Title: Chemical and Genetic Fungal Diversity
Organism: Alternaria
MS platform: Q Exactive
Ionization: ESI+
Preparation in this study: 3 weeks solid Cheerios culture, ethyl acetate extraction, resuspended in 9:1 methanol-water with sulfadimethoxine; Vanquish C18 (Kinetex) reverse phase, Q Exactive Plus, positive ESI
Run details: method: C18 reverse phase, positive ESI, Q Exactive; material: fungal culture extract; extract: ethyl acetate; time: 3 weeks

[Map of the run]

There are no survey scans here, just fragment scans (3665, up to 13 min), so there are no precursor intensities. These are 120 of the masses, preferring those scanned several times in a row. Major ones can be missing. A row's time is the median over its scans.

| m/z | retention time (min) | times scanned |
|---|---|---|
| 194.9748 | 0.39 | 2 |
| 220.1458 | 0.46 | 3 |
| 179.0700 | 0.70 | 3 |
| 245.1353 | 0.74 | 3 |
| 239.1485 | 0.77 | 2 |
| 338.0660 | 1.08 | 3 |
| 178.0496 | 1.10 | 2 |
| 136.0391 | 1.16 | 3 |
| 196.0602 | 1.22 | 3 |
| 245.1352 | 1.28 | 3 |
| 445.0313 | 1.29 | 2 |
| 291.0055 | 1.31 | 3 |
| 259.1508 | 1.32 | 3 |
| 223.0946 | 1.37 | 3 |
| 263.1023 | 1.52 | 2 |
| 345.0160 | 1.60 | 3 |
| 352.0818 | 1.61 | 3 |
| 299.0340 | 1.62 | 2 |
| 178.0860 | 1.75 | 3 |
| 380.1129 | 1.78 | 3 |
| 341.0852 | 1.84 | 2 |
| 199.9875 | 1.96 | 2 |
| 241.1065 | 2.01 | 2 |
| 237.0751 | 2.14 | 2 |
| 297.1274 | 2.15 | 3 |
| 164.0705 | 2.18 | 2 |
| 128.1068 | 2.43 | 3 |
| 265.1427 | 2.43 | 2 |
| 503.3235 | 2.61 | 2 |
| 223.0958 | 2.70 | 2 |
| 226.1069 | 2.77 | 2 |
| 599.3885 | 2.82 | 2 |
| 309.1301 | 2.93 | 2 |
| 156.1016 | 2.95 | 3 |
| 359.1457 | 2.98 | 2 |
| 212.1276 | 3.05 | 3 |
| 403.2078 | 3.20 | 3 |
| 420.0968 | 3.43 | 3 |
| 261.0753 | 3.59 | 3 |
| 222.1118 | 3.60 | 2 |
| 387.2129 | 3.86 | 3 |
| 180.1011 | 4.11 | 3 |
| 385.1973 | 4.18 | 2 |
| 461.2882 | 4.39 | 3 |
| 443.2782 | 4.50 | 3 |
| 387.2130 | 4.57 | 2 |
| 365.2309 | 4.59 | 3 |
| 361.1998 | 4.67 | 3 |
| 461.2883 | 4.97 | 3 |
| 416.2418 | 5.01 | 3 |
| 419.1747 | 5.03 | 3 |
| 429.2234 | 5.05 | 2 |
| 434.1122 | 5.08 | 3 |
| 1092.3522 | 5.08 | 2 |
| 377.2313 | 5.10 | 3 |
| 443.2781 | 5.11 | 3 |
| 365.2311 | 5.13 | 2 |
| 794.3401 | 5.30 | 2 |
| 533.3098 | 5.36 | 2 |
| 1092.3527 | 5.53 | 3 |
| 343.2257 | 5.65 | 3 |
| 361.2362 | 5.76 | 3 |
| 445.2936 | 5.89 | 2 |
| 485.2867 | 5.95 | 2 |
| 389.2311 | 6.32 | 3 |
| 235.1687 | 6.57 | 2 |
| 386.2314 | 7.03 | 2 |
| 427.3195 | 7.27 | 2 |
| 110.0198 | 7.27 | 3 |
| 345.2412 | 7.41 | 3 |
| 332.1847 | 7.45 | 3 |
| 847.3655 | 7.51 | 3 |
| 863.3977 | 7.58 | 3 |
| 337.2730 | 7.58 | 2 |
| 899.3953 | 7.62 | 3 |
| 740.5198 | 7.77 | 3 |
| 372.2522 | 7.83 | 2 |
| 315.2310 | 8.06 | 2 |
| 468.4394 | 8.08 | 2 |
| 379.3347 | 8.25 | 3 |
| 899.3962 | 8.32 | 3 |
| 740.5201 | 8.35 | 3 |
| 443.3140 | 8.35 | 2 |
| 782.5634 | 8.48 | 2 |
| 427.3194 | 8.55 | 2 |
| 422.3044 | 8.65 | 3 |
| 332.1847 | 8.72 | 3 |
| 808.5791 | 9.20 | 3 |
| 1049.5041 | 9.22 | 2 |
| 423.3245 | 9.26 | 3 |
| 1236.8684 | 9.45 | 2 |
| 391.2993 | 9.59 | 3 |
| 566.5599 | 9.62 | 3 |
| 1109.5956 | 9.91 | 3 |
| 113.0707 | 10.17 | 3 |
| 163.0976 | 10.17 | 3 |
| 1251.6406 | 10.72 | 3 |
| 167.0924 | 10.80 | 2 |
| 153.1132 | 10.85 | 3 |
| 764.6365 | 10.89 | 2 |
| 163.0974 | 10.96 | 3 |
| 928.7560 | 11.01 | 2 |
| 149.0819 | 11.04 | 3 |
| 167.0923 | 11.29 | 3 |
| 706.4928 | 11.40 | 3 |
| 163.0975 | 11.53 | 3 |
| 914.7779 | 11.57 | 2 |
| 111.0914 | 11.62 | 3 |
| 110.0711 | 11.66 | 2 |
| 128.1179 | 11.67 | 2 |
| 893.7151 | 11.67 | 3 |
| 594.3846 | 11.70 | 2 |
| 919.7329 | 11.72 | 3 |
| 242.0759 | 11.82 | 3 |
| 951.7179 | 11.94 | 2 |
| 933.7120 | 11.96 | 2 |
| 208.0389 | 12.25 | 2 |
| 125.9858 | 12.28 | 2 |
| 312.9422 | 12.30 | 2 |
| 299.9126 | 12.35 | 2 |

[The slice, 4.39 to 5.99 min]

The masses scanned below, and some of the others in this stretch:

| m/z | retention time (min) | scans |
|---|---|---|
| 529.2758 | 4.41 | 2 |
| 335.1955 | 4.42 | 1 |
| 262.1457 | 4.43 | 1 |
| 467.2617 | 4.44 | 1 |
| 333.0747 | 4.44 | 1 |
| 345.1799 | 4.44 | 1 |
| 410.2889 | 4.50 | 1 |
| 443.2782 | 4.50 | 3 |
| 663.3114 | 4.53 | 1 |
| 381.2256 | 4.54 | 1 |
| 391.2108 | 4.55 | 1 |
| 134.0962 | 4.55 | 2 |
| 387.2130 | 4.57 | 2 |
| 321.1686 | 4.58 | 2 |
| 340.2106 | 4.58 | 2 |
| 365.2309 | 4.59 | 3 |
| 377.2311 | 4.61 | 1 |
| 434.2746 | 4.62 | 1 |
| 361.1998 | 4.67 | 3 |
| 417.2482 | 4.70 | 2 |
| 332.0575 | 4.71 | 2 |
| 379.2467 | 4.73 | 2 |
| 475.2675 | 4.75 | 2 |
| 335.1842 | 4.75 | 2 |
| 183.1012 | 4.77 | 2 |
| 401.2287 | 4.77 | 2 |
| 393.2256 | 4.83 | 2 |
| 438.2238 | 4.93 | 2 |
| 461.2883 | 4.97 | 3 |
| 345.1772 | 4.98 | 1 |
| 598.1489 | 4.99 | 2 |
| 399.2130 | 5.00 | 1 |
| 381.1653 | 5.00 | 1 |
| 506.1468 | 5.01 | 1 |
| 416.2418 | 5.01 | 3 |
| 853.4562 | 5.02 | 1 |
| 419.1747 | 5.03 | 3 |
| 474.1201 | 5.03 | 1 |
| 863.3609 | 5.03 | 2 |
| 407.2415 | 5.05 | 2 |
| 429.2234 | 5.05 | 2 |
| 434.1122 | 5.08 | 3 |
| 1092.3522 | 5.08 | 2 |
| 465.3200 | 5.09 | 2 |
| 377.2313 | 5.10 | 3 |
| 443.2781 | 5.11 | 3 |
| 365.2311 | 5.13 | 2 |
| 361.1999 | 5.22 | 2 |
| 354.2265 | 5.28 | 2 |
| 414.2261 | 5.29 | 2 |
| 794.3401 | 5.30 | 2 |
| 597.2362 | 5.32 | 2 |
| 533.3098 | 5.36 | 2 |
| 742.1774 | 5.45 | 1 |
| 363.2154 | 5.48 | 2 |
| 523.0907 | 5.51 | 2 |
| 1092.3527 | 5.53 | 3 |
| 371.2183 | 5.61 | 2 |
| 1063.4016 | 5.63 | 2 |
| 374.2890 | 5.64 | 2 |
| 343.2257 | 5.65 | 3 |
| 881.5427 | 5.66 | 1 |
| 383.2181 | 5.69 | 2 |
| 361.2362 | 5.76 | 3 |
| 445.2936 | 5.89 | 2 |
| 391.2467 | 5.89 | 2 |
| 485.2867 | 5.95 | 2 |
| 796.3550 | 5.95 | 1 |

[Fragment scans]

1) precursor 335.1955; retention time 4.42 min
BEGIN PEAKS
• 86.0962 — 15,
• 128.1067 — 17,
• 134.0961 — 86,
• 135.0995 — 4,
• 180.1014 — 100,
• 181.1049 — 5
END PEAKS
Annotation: Ion C18H27N2O4+, likely [M+H]+ of C18H26N2O4; structure open. Class: Carboxylic acids and derivatives.
Candidates for C18H26N2O4 [M+H]+, with the chance of each:
- Simplicilliumtide H, CCC(C)C(NC(C)=O)C(=O)N(C)C(Cc1ccccc1)C(=O)O 24%
- CC(=O)NC(CC(C)C)C(=O)N(C)C(Cc1ccccc1)C(=O)O (in silico) 6%
- other 70%
Assigned peaks:
- 86.0962 = C5H12N+
- 128.1067 = C7H14NO+
- 134.0961 = C9H12N+
- 180.1014 = C10H14NO2+

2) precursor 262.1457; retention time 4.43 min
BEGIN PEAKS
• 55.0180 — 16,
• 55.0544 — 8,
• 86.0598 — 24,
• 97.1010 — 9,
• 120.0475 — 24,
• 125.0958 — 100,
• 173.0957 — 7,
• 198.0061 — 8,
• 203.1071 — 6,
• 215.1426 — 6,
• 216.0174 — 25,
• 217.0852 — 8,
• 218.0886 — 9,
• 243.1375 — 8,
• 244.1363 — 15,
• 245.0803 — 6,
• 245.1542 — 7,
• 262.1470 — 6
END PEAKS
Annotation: Ion C12H24NO3S+, likely [M+H]+ of C12H23NO3S; structure open.
Assigned peaks:
- 55.0180 = C3H3O+
- 55.0544 = C4H7+
- 86.0598 = C4H8NO+
- 97.1010 = C7H13+
- 120.0475 = C4H10NOS+
- 125.0958 = C8H13O+
- 244.1363 = C12H22NO2S+
- 262.1470 = precursor

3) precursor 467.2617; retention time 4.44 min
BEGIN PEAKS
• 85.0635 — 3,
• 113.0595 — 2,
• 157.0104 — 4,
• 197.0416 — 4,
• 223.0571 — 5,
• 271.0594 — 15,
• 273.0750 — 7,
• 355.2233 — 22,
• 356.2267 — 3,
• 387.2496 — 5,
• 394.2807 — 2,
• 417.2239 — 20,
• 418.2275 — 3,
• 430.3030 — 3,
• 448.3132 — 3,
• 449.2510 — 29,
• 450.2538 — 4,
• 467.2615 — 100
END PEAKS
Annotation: Ion C23H40NaO8+, likely [M+Na]+ of C23H40O8; structure open.
Assigned peaks:
- 113.0595 = C6H9O2+
- 157.0104 = C4H6NaO5+
- 197.0416 = C7H10NaO5+
- 223.0571 = C9H12NaO5+
- 387.2496 = C22H36NaO4+
- 449.2510 = C23H38NaO7+
- 467.2615 = precursor

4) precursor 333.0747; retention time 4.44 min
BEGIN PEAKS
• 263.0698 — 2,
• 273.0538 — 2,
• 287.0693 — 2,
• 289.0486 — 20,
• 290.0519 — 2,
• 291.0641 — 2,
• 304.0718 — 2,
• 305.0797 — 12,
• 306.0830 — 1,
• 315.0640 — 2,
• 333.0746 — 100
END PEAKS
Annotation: Composition C20H13O5+; not identified further.
Assigned peaks:
- 263.0698 = C17H11O3+
- 287.0693 = C19H11O3+
- 291.0641 = C18H11O4+
- 304.0718 = C19H12O4+•
- 305.0797 = C19H13O4+
- 315.0640 = C20H11O4+
- 333.0746 = precursor

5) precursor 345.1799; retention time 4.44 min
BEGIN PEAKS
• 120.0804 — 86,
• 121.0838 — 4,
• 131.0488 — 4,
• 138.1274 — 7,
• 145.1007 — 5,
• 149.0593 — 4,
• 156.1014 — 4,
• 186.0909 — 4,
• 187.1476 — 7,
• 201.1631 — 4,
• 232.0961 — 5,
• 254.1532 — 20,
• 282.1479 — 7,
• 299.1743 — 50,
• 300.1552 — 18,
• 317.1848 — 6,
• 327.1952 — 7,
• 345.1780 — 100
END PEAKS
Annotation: Ion C19H25N2O4+, likely [M+H]+ of C19H24N2O4; structure open. Class: Carboxylic acids and derivatives.
Assigned peaks:
- 120.0804 = C8H10N+
- 131.0488 = C9H7O+
- 138.1274 = C9H16N+
- 145.1007 = C11H13+
- 149.0593 = C9H9O2+
- 156.1014 = C8H14NO2+
- 186.0909 = C12H12NO+
- 187.1476 = C14H19+
- 201.1631 = C15H21+
- 232.0961 = C13H14NO3+
- 254.1532 = C17H20NO+
- 282.1479 = C18H20NO2+
- 299.1743 = C18H23N2O2+
- 317.1848 = C18H25N2O3+
- 345.1780 = precursor

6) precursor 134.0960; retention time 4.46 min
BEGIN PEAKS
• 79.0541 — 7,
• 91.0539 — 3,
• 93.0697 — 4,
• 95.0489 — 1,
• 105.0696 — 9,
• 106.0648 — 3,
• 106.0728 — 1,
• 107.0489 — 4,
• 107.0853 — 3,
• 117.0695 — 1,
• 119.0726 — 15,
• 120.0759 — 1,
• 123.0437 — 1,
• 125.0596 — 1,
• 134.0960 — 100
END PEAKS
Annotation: Composition C9H12N+; not identified further. Possibly formed in the source.
Assigned peaks:
- 79.0541 = C6H7+
- 91.0539 = C7H7+
- 93.0697 = C7H9+
- 105.0696 = C8H9+
- 106.0648 = C7H8N+
- 107.0853 = C8H11+
- 117.0695 = C9H9+
- 119.0726 = C8H9N+•
- 134.0960 = precursor

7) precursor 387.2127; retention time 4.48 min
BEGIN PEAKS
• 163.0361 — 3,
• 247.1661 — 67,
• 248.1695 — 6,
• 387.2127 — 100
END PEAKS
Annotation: Ion C21H32NaO5+, likely [M+Na]+ of C21H32O5; structure open.
Candidates for C21H32O5 [M+Na]+, with the chance of each:
- Talarolutin B, CC1CC(=O)C2=C(O1)OC1(C)CCC3C(C)(C)C(O)CC(O)C3(C)C1C2 22%
- Tricycloalternarene 6a, CC(CCC(O)C(C)(C)O)C1=CCC2(C)OC3=C(CC12)C(=O)CCC3O 11%
- Tricycloalternarene E, CC(CO)CCCC(C)C1=CCC2(C)OC3=C(CC12O)C(=O)C(O)CC3 11%
- Tricycloalternarene 6b, CC(CCC(O)C(C)(C)O)C1=CCC2(C)OC3=C(CC12)C(=O)C(O)CC3 8%
- other 48%
Assigned peaks:
- 163.0361 = C7H8NaO3+
- 247.1661 = C14H24NaO2+
- 387.2127 = precursor

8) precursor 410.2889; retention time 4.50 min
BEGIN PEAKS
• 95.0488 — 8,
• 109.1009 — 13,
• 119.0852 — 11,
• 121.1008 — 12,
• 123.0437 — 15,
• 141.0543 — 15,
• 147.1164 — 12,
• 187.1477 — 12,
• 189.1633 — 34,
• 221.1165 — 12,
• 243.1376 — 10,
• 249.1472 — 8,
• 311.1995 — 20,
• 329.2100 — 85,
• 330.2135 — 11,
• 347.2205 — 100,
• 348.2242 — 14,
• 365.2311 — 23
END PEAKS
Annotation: Ion C23H40NO5+, likely [M+NH4]+ of C23H36O5; structure open. Class: Prenol lipids.
Assigned peaks:
- 95.0488 = C6H7O+
- 109.1009 = C8H13+
- 119.0852 = C9H11+
- 121.1008 = C9H13+
- 123.0437 = C7H7O2+
- 141.0543 = C7H9O3+
- 147.1164 = C11H15+
- 187.1477 = C14H19+
- 189.1633 = C14H21+
- 221.1165 = C13H17O3+
- 249.1472 = C15H21O3+
- 311.1995 = C21H27O2+
- 329.2100 = C21H29O3+
- 347.2205 = C21H31O4+
- 365.2311 = C21H33O5+

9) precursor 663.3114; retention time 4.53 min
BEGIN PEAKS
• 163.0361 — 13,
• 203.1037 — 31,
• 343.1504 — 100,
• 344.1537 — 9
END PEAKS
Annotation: Composition C36H48NaO10+; not identified further.
Assigned peaks:
- 163.0361 = C7H8NaO3+
- 203.1037 = C11H16NaO2+
- 343.1504 = C18H24NaO5+

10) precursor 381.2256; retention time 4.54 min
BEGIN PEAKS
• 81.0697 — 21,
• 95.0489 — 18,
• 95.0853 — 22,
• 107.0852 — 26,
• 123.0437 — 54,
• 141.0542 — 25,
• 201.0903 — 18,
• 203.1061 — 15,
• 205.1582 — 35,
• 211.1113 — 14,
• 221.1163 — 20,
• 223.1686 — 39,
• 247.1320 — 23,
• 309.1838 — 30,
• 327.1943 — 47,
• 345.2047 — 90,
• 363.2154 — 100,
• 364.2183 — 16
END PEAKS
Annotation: Composition C21H33O6+; not identified further.
Assigned peaks:
- 81.0697 = C6H9+
- 95.0489 = C6H7O+
- 95.0853 = C7H11+
- 107.0852 = C8H11+
- 123.0437 = C7H7O2+
- 141.0542 = C7H9O3+
- 201.0903 = C13H13O2+
- 203.1061 = C13H15O2+
- 205.1582 = C14H21O+
- 221.1163 = C13H17O3+
- 223.1686 = C14H23O2+
- 247.1320 = C15H19O3+
- 309.1838 = C21H25O2+
- 327.1943 = C21H27O3+
- 345.2047 = C21H29O4+
- 363.2154 = C21H31O5+

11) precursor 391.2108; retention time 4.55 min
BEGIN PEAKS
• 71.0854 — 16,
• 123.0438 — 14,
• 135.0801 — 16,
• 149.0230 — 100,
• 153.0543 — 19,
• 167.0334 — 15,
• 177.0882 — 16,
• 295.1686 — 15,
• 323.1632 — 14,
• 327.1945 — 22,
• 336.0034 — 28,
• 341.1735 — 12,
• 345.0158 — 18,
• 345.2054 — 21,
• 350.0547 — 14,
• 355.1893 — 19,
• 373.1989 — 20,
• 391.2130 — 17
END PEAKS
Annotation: Ion C22H31O6+, likely [M+H]+ of C22H30O6; structure open.
Assigned peaks:
- 71.0854 = C5H11+
- 123.0438 = C7H7O2+
- 135.0801 = C9H11O+
- 149.0230 = C8H5O3+
- 153.0543 = C8H9O3+
- 167.0334 = C8H7O4+
- 295.1686 = C20H23O2+
- 323.1632 = C21H23O3+
- 327.1945 = C21H27O3+
- 341.1735 = C21H25O4+
- 345.2054 = C21H29O4+
- 355.1893 = C22H27O4+
- 373.1989 = C22H29O5+
- 391.2130 = precursor

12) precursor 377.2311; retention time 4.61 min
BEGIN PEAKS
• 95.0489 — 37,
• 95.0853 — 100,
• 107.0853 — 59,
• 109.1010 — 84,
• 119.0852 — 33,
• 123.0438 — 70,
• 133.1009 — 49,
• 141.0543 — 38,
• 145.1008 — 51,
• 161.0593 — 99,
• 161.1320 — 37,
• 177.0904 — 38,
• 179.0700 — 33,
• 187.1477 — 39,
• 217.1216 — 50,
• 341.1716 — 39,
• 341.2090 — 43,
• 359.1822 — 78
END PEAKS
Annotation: Composition C22H33O5+; not identified further. Class: Prenol lipids.
Assigned peaks:
- 95.0489 = C6H7O+
- 95.0853 = C7H11+
- 107.0853 = C8H11+
- 109.1010 = C8H13+
- 119.0852 = C9H11+
- 123.0438 = C7H7O2+
- 133.1009 = C10H13+
- 141.0543 = C7H9O3+
- 145.1008 = C11H13+
- 161.0593 = C10H9O2+
- 161.1320 = C12H17+
- 177.0904 = C11H13O2+
- 179.0700 = C10H11O3+
- 187.1477 = C14H19+
- 217.1216 = C14H17O2+
- 341.2090 = C22H29O3+

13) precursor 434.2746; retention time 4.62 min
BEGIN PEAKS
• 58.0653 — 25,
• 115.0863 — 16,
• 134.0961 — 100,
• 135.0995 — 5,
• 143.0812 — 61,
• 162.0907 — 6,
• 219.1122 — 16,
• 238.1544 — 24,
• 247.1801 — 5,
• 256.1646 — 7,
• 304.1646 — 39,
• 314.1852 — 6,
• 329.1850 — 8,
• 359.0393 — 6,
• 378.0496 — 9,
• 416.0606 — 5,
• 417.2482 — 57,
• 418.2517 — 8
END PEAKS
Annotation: Ion C22H36N5O4+, likely [M+NH4]+ of C22H32N4O4; structure open.
Assigned peaks:
- 58.0653 = C3H8N+
- 115.0863 = C5H11N2O+
- 134.0961 = C9H12N+
- 143.0812 = C6H11N2O2+
- 162.0907 = C10H12NO+
- 219.1122 = C12H15N2O2+
- 238.1544 = C12H20N3O2+
- 247.1801 = C15H23N2O+
- 256.1646 = C12H22N3O3+
- 304.1646 = C16H22N3O3+
- 314.1852 = C18H24N3O2+
- 329.1850 = C19H25N2O3+
- 417.2482 = C22H33N4O4+

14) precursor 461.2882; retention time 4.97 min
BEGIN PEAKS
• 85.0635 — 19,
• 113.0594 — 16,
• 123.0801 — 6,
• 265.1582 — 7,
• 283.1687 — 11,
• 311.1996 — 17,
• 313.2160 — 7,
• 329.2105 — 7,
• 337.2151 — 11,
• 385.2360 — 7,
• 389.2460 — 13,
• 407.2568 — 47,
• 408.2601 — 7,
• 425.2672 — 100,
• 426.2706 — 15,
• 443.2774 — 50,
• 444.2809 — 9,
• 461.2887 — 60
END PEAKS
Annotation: Ion C27H41O6+, likely [M+H]+ of C27H40O6; structure open. Class: Steroids and steroid derivatives.
Assigned peaks:
- 113.0594 = C6H9O2+
- 123.0801 = C8H11O+
- 283.1687 = C19H23O2+
- 311.1996 = C21H27O2+
- 313.2160 = C21H29O2+
- 329.2105 = C21H29O3+
- 385.2360 = C24H33O4+
- 389.2460 = C27H33O2+
- 407.2568 = C27H35O3+
- 425.2672 = C27H37O4+
- 443.2774 = C27H39O5+
- 461.2887 = precursor

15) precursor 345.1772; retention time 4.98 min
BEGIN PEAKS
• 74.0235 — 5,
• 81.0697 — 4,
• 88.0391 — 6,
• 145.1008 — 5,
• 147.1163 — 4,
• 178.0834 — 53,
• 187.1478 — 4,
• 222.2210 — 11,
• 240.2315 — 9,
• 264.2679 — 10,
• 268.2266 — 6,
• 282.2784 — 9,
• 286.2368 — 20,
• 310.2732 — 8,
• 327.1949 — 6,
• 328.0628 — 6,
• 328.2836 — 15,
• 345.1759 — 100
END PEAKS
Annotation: Ion formula probably C17H26N2NaO4+. This ion alone may not settle the call.

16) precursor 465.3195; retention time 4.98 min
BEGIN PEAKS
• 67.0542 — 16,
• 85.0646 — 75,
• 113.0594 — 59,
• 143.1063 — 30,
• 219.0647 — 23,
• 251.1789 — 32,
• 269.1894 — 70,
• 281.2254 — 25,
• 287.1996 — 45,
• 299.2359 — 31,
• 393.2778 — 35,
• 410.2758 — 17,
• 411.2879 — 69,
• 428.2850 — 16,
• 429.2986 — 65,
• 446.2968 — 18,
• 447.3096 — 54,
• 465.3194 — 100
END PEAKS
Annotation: Ion C27H45O6+, likely [M+H]+ of C27H44O6; structure open.
Assigned peaks:
- 67.0542 = C5H7+
- 85.0646 = C5H9O+
- 113.0594 = C6H9O2+
- 143.1063 = C8H15O2+
- 219.0647 = C12H11O4+
- 251.1789 = C19H23+
- 287.1996 = C19H27O2+
- 299.2359 = C21H31O+
- 393.2778 = C27H37O2+
- 411.2879 = C27H39O3+
- 429.2986 = C27H41O4+
- 447.3096 = C27H43O5+
- 465.3194 = precursor

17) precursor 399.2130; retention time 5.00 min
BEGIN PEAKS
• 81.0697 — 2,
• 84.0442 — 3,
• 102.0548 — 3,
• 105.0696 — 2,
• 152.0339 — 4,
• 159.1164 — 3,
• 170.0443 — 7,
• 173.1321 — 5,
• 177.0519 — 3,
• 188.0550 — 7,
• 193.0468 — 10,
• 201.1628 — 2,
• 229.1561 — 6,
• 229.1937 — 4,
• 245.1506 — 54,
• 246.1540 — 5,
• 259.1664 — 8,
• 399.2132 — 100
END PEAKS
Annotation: Ion C22H32NaO5+, likely [M+Na]+ of C22H32O5; structure open.
Assigned peaks:
- 81.0697 = C6H9+
- 105.0696 = C8H9+
- 159.1164 = C12H15+
- 173.1321 = C13H17+
- 177.0519 = C8H10NaO3+
- 193.0468 = C8H10NaO4+
- 201.1628 = C15H21+
- 229.1561 = C14H22NaO+
- 229.1937 = C17H25+
- 245.1506 = C14H22NaO2+
- 259.1664 = C15H24NaO2+
- 399.2132 = precursor

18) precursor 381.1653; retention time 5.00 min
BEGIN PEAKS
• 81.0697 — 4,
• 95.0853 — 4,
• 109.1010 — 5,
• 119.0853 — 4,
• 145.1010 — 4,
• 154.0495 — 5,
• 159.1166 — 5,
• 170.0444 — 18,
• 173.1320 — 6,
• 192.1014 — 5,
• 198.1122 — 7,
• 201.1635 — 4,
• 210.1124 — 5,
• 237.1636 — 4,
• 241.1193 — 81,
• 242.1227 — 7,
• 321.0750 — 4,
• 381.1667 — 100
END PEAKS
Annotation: Ion C21H26NaO5+, likely [M+Na]+ of C21H26O5; structure open.
Assigned peaks:
- 81.0697 = C6H9+
- 95.0853 = C7H11+
- 109.1010 = C8H13+
- 119.0853 = C9H11+
- 145.1010 = C11H13+
- 159.1166 = C12H15+
- 173.1320 = C13H17+
- 201.1635 = C15H21+
- 237.1636 = C18H21+
- 241.1193 = C14H18NaO2+
- 381.1667 = precursor

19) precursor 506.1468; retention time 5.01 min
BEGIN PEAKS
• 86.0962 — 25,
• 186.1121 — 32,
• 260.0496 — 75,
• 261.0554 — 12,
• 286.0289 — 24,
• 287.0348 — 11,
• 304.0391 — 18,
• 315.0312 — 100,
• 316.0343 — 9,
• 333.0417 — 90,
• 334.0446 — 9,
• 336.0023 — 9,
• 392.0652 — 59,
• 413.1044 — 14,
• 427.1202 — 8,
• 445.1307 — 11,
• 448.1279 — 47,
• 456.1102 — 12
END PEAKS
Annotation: Small ions: 86.0962 C5H12N+. Often a marker: 86.0962 (leucine or isoleucine immonium); isomers are possible.

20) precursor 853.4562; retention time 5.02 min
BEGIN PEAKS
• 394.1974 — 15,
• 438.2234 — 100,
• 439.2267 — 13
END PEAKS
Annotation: Ion formula probably C48H66N2NaO10+. This ion alone may not settle the call.
Assigned peaks:
- 394.1974 = C22H29NNaO4+
- 438.2234 = C24H33NNaO5+

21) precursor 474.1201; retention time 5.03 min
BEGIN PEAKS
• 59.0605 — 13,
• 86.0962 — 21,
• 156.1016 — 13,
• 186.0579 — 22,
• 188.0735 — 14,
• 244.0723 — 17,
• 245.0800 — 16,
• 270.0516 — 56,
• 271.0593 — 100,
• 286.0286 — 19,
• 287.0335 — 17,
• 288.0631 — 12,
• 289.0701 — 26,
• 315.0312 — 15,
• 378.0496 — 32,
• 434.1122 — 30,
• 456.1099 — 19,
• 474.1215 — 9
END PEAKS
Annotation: Mass differences fit H2O to 456.1099. Small ions: 156.1016 C8H14NO2+, 86.0962 C5H12N+, 59.0605 C2H7N2+. Often a marker: 86.0962 (leucine or isoleucine immonium); isomers are possible.

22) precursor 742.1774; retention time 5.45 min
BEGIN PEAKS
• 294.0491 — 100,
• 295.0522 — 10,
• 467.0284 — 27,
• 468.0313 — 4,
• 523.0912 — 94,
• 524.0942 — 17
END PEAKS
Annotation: Formula candidates: C24H41NO23P+, score 0.14.

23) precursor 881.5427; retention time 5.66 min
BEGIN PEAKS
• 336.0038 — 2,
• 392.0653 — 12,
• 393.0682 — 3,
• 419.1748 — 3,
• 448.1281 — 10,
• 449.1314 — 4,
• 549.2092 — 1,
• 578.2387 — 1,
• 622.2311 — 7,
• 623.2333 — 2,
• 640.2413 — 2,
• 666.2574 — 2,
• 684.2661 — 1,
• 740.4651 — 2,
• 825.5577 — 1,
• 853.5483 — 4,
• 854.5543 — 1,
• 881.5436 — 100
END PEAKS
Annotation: Mass differences fit CO to 853.5483.

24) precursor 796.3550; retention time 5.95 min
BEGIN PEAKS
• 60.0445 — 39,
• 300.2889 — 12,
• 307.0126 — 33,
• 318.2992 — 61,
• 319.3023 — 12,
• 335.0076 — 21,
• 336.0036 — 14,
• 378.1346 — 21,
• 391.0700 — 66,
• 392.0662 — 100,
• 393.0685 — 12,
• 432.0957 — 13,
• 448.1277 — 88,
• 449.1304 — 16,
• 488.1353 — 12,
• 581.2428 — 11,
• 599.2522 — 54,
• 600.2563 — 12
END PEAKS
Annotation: Small ions: 60.0445 C2H6NO+.

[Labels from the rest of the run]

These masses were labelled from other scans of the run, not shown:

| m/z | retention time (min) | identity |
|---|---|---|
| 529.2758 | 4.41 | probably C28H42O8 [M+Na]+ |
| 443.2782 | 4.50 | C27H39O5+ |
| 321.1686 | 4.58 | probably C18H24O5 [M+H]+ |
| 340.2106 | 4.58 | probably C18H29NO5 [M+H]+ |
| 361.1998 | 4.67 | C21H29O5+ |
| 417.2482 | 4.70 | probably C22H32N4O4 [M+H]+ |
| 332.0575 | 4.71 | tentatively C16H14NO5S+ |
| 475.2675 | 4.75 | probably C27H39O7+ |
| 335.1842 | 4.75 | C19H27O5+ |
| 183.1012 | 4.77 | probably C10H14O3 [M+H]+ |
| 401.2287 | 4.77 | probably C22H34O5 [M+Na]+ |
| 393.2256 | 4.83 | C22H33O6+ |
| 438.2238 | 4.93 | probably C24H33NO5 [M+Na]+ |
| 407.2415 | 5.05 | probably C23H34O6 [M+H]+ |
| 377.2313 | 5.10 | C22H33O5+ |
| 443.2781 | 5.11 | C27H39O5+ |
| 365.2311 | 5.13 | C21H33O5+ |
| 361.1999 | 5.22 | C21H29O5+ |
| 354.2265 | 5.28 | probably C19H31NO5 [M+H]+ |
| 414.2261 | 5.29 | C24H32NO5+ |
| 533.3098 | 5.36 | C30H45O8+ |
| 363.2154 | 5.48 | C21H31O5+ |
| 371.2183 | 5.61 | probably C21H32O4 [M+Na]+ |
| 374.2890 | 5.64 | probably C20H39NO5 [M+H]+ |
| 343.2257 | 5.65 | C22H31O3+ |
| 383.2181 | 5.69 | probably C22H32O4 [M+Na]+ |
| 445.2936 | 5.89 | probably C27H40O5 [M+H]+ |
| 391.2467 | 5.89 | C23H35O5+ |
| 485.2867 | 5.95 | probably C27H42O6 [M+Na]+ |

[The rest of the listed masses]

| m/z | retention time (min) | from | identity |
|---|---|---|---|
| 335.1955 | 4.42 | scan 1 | probably C18H26N2O4 [M+H]+ |
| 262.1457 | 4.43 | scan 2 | probably C12H23NO3S [M+H]+ |
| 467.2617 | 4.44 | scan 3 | probably C23H40O8 [M+Na]+ |
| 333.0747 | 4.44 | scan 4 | C20H13O5+ |
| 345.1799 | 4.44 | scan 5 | probably C19H24N2O4 [M+H]+ |
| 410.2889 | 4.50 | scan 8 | probably C23H36O5 [M+NH4]+ |
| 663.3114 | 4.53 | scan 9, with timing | probably [2M+Na]+ of the molecule that gives 321.1686 (C18H24O5) |
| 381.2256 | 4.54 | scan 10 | C21H33O6+ |
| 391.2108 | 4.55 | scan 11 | probably C22H30O6 [M+H]+ |
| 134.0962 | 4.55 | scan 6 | C9H12N+ |
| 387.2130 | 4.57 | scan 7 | probably C21H32O5 [M+Na]+ |
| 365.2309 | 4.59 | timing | probably [M+H]+ of the molecule that gives 387.2130 (C21H32O5) |
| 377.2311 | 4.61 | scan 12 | C22H33O5+ |
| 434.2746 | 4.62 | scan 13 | probably C22H32N4O4 [M+NH4]+ |
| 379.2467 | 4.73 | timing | probably [M+H]+ of the molecule that gives 401.2287 (C22H34O5) |
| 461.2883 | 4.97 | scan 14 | probably C27H40O6 [M+H]+ |
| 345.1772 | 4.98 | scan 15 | tentatively C17H26N2NaO4+ |
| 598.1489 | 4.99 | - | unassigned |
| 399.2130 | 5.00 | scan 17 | probably C22H32O5 [M+Na]+ |
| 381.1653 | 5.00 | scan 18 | probably C21H26O5 [M+Na]+ |
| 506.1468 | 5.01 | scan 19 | unassigned |
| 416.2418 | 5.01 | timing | probably [M+H]+ of the molecule that gives 438.2238 (C24H33NO5) |
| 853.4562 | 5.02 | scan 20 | tentatively C48H66N2NaO10+ |
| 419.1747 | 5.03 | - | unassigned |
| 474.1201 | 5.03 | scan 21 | unassigned |
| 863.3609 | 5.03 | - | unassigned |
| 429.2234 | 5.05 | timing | probably [M+Na]+ of the molecule that gives 407.2415 (C23H34O6) |
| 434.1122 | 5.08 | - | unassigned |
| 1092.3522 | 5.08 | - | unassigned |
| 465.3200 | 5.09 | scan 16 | probably C27H44O6 [M+H]+ |
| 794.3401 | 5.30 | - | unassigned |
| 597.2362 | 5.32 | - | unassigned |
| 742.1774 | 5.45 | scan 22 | unassigned |
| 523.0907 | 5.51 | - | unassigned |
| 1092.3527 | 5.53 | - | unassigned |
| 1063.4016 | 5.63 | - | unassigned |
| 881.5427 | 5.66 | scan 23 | unassigned |
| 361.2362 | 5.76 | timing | probably [M+H]+ of the molecule that gives 383.2181 (C22H32O4) |
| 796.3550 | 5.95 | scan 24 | unassigned |

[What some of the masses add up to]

- At 4.57 min, 2 masses probably come from one molecule, C21H32O5: 387.2130 [M+Na]+ and 365.2309 [M+H]+.
- At 4.58 min, 2 masses probably come from one molecule, C18H24O5: 321.1686 [M+H]+ and 663.3114 [2M+Na]+.
- At 4.77 min, 2 masses probably come from one molecule, C22H34O5: 401.2287 [M+Na]+ and 379.2467 [M+H]+.
- At 4.93 min, 2 masses probably come from one molecule, C24H33NO5: 438.2238 [M+Na]+ and 416.2418 [M+H]+.
- At 5.05 min, 2 masses probably come from one molecule, C23H34O6: 407.2415 [M+H]+ and 429.2234 [M+Na]+.
- At 5.69 min, 2 masses probably come from one molecule, C22H32O4: 383.2181 [M+Na]+ and 361.2362 [M+H]+.